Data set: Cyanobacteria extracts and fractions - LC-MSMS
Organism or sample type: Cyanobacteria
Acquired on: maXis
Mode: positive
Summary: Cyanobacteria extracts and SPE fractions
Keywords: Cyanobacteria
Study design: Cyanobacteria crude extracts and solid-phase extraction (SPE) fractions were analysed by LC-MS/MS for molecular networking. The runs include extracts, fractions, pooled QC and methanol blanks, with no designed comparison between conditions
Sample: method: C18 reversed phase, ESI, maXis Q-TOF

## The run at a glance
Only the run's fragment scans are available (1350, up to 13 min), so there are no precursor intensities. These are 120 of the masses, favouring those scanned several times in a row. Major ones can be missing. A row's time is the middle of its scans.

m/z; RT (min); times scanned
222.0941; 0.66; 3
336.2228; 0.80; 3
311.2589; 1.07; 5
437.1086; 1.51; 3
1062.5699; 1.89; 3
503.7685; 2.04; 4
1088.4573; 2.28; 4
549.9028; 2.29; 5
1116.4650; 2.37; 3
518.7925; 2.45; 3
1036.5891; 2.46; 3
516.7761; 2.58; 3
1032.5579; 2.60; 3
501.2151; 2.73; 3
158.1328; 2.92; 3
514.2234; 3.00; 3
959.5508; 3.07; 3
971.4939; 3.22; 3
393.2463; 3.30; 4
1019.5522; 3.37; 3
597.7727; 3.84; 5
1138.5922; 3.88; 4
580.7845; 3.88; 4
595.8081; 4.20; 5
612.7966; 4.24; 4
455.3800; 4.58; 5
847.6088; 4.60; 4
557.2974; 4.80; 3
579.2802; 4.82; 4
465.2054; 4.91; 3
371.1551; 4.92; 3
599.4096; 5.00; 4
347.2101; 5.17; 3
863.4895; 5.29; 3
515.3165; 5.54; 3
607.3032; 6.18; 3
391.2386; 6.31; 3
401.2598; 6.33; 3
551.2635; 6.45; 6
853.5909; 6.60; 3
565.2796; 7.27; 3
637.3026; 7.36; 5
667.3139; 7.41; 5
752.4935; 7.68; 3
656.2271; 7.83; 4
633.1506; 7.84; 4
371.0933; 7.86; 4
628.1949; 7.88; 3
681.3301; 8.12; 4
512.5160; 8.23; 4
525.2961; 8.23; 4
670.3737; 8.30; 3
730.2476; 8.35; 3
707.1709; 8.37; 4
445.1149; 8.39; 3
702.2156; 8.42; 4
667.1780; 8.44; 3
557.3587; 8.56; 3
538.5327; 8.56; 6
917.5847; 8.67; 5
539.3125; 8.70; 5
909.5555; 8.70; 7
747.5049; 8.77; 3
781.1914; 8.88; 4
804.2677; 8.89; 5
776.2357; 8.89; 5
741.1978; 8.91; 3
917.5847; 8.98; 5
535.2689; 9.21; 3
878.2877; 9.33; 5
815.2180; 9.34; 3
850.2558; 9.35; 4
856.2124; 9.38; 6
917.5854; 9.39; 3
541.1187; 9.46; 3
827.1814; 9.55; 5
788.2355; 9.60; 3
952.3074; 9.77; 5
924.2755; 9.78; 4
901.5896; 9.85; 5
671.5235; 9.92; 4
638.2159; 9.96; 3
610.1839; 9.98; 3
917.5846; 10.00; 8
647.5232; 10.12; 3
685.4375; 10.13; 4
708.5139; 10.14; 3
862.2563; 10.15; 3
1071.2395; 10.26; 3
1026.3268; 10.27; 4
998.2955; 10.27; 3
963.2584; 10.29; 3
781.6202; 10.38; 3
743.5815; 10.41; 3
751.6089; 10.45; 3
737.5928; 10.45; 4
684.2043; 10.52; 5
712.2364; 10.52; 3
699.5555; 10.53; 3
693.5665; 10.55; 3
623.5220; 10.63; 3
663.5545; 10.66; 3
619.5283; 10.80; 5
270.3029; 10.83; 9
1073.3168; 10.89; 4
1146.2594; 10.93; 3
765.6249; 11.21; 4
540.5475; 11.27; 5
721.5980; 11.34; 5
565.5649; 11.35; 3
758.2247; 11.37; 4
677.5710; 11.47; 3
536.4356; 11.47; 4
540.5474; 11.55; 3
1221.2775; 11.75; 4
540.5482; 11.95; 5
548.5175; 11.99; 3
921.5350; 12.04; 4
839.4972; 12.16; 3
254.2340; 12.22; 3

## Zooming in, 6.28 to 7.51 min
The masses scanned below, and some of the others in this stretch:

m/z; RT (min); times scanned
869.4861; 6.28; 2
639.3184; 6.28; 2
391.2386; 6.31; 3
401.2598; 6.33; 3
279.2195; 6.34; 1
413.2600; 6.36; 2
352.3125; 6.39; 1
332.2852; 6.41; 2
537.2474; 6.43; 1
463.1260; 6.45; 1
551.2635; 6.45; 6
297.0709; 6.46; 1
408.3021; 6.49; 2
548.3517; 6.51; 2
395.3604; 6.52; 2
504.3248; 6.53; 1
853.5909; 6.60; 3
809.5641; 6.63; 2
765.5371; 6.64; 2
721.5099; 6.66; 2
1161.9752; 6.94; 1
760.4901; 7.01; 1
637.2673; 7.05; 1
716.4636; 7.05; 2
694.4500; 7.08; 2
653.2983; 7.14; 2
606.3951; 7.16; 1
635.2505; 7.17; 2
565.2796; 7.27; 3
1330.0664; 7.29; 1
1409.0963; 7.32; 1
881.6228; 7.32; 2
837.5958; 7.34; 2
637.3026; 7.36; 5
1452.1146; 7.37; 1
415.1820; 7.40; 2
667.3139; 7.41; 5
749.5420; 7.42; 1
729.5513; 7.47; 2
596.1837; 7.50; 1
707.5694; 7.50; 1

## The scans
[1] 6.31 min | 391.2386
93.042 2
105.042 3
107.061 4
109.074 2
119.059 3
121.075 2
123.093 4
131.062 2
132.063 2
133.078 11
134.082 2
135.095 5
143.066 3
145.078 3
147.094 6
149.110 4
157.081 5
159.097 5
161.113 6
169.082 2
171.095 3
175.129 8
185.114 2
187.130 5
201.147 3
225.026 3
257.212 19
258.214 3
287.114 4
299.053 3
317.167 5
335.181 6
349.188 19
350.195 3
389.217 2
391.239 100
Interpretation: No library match. No confident formula. Losses from the precursor: C3H6 to 349.188. Low-mass fragments fit 123.093 C7H11N2+.

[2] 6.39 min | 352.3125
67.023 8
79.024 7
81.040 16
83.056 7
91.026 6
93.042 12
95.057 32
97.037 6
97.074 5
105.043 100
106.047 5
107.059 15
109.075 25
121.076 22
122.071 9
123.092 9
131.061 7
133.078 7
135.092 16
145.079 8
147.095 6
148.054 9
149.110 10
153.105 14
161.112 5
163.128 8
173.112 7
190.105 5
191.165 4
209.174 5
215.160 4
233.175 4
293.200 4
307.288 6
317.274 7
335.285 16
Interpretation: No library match. No confident formula. Losses from the precursor: NH3 to 335.285. Low-mass fragments fit 123.092 C7H11N2+.

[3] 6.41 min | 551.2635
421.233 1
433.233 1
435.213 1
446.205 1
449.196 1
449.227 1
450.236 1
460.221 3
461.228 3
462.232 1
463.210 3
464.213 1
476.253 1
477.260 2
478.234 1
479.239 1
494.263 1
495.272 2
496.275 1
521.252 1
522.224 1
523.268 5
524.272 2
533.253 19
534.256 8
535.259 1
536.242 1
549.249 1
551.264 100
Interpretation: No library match. Tentative formulas, best first: C30H40NaO8+, score 0.41; C27H39N2O10+, score 0.16. Losses from the precursor: H2O to 533.253, CO to 523.268.

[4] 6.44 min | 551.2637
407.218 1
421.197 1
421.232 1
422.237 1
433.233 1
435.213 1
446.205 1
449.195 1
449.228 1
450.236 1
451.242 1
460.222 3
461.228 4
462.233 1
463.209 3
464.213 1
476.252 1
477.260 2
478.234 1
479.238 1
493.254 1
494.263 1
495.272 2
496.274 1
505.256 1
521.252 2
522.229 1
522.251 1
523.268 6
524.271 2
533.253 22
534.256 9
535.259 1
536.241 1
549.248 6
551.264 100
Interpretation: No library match. Tentative formulas, best first: C27H39N2O10+, score 0.38. Losses from the precursor: H2O to 533.253, CO to 523.268.

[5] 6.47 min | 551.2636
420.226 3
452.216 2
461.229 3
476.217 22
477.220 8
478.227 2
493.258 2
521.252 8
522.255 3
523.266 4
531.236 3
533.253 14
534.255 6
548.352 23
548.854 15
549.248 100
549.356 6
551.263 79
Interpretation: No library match. Tentative formulas, best first: C30H40NaO8+, score 0.23. Losses from the precursor: H2O to 533.253.

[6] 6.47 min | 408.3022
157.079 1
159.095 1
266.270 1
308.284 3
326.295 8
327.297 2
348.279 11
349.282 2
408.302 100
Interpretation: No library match. Tentative formulas, best first: C26H38N3O+, score 0.25. Losses from the precursor: C2H4O2 to 348.279.

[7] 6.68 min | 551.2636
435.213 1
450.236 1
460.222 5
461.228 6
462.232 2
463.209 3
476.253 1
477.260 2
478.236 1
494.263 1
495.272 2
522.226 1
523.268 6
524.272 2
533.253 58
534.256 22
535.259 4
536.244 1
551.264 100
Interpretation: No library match. Tentative formulas, best first: C27H39N2O10+, score 0.40. Losses from the precursor: H2O to 533.253, CO to 523.268.

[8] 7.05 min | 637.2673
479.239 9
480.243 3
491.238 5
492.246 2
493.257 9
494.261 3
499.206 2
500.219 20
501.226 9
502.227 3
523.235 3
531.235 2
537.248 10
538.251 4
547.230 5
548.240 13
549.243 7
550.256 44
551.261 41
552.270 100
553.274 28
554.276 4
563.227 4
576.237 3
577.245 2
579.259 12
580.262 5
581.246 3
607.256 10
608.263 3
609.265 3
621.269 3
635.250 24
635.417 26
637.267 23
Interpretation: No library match. Tentative formulas, best first: C35H41O11+, score 0.14. Losses from the precursor: CH2O to 607.256, C3H2O3 to 551.261.

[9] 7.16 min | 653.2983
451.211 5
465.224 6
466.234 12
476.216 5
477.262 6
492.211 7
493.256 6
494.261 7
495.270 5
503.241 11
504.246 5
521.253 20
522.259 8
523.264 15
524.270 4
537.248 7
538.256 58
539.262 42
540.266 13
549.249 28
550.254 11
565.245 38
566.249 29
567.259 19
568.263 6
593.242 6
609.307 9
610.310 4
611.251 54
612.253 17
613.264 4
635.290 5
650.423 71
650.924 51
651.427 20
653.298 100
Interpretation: Likely formula C37H40N4O7 ([M+H]+, ion C37H41N4O7+).
Peak formulas, by exact mass: 653.298 C37H41N4O7+ (precursor); 635.290 C37H39N4O6+; 613.264 C34H37N4O7+; 611.251 C34H35N4O7+; 609.307 C36H41N4O5+; 593.242 C34H33N4O6+; 567.259 C33H35N4O5+; 565.245 C33H33N4O5+; 549.249 C33H33N4O4+; 539.262 C32H35N4O4+; 537.248 C32H33N4O4+

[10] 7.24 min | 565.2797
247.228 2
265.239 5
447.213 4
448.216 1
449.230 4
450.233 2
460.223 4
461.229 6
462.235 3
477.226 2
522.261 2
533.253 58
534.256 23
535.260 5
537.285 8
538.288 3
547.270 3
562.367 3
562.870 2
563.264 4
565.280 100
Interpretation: Likely formula C34H36N4O4 ([M+H]+, ion C34H37N4O4+). Likely class: Tetrapyrroles and derivatives. A better scan would help confirm this.
Peak formulas, by exact mass: 565.280 C34H37N4O4+ (precursor); 547.270 C34H35N4O3+; 537.285 C33H37N4O3+; 533.253 C33H33N4O3+; 477.226 C30H29N4O2+
Candidates for C34H36N4O4 [M+H]+, with the chance of each: C=Cc1c2[nH]c(c1C)C=C1NC(=C3c4[nH]c(c(C)c4C(=O)C3C(=O)OC)C=c3[nH]c(c(C=O)c3CC)=C2)C(CC)C1C: 0.08; C=Cc1c2[nH]c(c1C)C=C1NC(=C3c4[nH]c(c(C)c4C(=O)C3C=O)C=c3[nH]c(c(C)c3CC)=C2)C(CCC(=O)O)C1C: 0.03; none of these: 0.89

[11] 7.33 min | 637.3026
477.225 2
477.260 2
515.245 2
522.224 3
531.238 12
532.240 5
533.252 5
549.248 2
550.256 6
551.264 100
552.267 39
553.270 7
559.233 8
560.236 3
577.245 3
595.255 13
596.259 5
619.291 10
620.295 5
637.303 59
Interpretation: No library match. Tentative formulas, best first: C36H45O10+, score 0.81. The first would be C36H44O10 as [M+H]+. Under C36H45O10+: peaks explained: 619.291 C36H43O9+, 595.255 C33H39O10+, 559.233 C33H35O8+, 551.264 C32H39O8+, 533.252 C32H37O7+, 531.238 C32H35O7+. Losses from the precursor: H2O to 619.291, C3H6 to 595.255.

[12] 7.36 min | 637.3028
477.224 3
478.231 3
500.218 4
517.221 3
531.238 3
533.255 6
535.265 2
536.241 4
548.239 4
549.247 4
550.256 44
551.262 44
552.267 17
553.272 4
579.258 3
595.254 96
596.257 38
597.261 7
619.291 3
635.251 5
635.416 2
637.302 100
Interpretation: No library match. Tentative formulas, best first: C29H50O13P+, score 0.33. Losses from the precursor: C3H6 to 595.254.

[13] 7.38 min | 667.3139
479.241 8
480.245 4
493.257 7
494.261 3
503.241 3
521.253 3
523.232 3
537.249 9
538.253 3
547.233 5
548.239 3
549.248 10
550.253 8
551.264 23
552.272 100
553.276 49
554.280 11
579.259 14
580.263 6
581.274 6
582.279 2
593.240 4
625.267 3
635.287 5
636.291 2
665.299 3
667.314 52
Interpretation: Likely formula C38H42N4O7 ([M+H]+, ion C38H43N4O7+).
Peak formulas, by exact mass: 667.314 C38H43N4O7+ (precursor); 635.287 C37H39N4O6+; 581.274 C34H37N4O5+; 579.259 C34H35N4O5+; 551.264 C33H35N4O4+; 549.248 C33H33N4O4+; 547.233 C33H31N4O4+

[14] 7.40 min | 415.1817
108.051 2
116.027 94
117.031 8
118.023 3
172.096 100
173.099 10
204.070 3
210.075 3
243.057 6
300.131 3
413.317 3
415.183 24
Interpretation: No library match. Tentative formulas, best first: C21H27N4O3S+, score 0.19.

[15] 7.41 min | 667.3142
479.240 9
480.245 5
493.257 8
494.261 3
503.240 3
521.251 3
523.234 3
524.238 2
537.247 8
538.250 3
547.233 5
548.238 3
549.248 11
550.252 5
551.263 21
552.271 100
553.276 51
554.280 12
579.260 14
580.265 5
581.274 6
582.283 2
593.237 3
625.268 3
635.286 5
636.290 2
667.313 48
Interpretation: Likely formula C38H42N4O7 ([M+H]+, ion C38H43N4O7+).
Peak formulas, by exact mass: 667.313 C38H43N4O7+ (precursor); 635.286 C37H39N4O6+; 581.274 C34H37N4O5+; 579.260 C34H35N4O5+; 553.276 C33H37N4O4+; 551.263 C33H35N4O4+; 549.248 C33H33N4O4+; 547.233 C33H31N4O4+; 480.245 C27H34N3O5+

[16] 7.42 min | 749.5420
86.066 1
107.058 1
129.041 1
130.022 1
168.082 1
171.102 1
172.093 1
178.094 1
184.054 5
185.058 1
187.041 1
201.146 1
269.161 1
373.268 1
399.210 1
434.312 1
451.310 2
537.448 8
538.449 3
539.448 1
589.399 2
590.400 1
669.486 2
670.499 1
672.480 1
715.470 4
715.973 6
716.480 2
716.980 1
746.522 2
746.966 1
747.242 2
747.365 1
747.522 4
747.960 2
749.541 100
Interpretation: Ion formula probably C40H78O10P+. A better scan would help confirm this.

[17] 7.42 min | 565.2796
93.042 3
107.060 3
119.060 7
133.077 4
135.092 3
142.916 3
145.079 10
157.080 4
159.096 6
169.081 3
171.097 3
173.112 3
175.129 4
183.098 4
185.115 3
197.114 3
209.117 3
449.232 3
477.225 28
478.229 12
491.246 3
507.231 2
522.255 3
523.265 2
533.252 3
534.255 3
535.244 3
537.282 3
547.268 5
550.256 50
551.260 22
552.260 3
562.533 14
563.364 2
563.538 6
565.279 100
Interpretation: Likely formula C34H36N4O4 ([M+H]+, ion C34H37N4O4+). Likely class: Tetrapyrroles and derivatives. A better scan would help confirm this.
Peak formulas, by exact mass: 565.279 C34H37N4O4+ (precursor); 547.268 C34H35N4O3+; 537.282 C33H37N4O3+; 533.252 C33H33N4O3+; 523.265 C32H35N4O3+; 507.231 C32H31N2O4+; 491.246 C31H31N4O2+; 477.225 C30H29N4O2+; 449.232 C29H29N4O+; 209.117 C12H17O3+; 135.092 C8H11N2+; 133.077 C8H9N2+; 119.060 C7H7N2+; 107.060 C6H7N2+
Candidates for C34H36N4O4 [M+H]+, with the chance of each: C=Cc1c2[nH]c(c1C)C=C1NC(=C(CC)C1C)C1=c3[nH]c(c(C)c3C(=O)C1C(=O)OC)=Cc1[nH]c(c(=CO)c1CC)=C2: 0.11; none of these: 0.89

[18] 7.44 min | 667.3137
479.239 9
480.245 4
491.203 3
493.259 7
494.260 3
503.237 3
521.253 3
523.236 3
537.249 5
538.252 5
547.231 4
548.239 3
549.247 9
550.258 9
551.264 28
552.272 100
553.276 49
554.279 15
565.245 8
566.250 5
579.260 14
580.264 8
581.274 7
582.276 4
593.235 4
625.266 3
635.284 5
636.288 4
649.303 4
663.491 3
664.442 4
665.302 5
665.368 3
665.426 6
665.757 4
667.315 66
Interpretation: Likely formula C38H42N4O7 ([M+H]+, ion C38H43N4O7+).
Peak formulas, by exact mass: 667.315 C38H43N4O7+ (precursor); 635.284 C37H39N4O6+; 593.235 C34H33N4O6+; 581.274 C34H37N4O5+; 579.260 C34H35N4O5+; 566.250 C35H36NO6+; 565.245 C33H33N4O5+; 551.264 C33H35N4O4+; 549.247 C33H33N4O4+

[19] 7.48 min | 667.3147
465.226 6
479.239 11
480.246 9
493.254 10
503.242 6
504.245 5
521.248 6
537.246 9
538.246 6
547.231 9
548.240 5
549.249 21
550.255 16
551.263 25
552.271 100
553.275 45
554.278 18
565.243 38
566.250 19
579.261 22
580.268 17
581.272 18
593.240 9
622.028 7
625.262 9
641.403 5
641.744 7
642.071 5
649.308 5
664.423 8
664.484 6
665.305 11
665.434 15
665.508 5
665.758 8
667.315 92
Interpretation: Likely formula C38H42N4O7 ([M+H]+, ion C38H43N4O7+).
Peak formulas, by exact mass: 667.315 C38H43N4O7+ (precursor); 649.308 C38H41N4O6+; 625.262 C35H37N4O7+; 593.240 C34H33N4O6+; 581.272 C34H37N4O5+; 580.268 C36H38NO6+; 579.261 C34H35N4O5+; 566.250 C35H36NO6+; 565.243 C33H33N4O5+; 551.263 C33H35N4O4+; 549.249 C33H33N4O4+; 547.231 C33H31N4O4+; 538.246 C36H32N3O2+; 537.246 C32H33N4O4+; 480.246 C27H34N3O5+

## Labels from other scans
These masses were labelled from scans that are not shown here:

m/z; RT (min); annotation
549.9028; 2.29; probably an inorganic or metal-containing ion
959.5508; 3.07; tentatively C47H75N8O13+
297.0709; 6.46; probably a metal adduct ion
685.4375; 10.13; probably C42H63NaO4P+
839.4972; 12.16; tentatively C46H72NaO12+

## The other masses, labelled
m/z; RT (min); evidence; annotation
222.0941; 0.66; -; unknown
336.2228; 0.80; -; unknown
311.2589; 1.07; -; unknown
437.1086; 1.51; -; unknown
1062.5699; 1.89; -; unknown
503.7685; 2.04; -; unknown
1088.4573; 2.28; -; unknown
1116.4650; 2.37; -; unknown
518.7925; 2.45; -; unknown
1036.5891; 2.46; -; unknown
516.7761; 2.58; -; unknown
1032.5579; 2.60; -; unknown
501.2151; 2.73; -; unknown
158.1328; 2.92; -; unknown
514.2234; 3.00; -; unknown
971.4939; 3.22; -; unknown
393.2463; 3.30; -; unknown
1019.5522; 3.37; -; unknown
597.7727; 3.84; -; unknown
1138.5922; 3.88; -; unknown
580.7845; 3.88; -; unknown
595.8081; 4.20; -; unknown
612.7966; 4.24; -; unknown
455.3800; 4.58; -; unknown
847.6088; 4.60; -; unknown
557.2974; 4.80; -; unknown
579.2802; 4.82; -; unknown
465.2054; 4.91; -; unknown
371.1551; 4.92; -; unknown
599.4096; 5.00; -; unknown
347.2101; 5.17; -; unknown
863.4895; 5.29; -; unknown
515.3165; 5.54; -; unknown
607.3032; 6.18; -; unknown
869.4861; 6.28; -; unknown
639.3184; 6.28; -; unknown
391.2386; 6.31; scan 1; unknown
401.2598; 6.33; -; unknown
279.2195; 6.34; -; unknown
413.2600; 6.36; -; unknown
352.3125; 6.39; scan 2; unknown
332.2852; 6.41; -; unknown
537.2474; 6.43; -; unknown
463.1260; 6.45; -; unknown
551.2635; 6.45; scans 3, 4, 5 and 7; unknown
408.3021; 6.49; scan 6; unknown
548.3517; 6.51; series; likely an ethoxylated polymer, in a series 44.026 Da apart in neutral mass
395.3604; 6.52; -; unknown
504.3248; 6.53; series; likely an ethoxylated polymer, in a series 44.026 Da apart in neutral mass
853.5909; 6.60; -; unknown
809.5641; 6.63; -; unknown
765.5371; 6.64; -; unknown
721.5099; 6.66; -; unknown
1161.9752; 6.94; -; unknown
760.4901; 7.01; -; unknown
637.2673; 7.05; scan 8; unknown
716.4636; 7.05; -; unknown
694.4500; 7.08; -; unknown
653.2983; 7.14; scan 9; probably C37H40N4O7 [M+H]+
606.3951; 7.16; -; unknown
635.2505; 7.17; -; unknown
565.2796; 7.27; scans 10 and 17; probably C34H36N4O4 [M+H]+
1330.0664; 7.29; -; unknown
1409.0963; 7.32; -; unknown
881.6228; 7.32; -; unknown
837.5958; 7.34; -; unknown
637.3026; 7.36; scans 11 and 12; unknown
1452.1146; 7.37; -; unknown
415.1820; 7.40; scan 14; unknown
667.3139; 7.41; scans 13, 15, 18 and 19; probably C38H42N4O7 [M+H]+
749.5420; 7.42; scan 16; tentatively C40H78O10P+
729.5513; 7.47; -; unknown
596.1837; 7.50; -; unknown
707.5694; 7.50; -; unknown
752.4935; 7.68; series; likely an ethoxylated polymer, in a series 44.026 Da apart in neutral mass
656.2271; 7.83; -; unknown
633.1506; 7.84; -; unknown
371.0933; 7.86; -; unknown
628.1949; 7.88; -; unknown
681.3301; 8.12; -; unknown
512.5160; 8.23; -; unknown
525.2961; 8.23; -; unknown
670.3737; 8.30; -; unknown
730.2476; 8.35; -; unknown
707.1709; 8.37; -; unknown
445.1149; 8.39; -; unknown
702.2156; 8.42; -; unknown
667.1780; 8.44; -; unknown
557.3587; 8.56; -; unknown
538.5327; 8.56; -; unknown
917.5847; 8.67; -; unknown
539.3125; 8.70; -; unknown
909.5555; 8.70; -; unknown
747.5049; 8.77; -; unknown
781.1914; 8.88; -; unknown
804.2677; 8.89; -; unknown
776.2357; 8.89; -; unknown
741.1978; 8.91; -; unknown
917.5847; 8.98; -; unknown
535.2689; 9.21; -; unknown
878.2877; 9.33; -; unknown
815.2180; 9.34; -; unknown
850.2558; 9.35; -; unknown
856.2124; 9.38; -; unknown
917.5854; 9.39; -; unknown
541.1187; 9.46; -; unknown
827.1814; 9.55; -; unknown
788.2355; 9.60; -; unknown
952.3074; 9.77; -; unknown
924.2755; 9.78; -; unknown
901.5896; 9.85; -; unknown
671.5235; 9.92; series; likely an ethoxylated polymer, in a series 44.026 Da apart in neutral mass
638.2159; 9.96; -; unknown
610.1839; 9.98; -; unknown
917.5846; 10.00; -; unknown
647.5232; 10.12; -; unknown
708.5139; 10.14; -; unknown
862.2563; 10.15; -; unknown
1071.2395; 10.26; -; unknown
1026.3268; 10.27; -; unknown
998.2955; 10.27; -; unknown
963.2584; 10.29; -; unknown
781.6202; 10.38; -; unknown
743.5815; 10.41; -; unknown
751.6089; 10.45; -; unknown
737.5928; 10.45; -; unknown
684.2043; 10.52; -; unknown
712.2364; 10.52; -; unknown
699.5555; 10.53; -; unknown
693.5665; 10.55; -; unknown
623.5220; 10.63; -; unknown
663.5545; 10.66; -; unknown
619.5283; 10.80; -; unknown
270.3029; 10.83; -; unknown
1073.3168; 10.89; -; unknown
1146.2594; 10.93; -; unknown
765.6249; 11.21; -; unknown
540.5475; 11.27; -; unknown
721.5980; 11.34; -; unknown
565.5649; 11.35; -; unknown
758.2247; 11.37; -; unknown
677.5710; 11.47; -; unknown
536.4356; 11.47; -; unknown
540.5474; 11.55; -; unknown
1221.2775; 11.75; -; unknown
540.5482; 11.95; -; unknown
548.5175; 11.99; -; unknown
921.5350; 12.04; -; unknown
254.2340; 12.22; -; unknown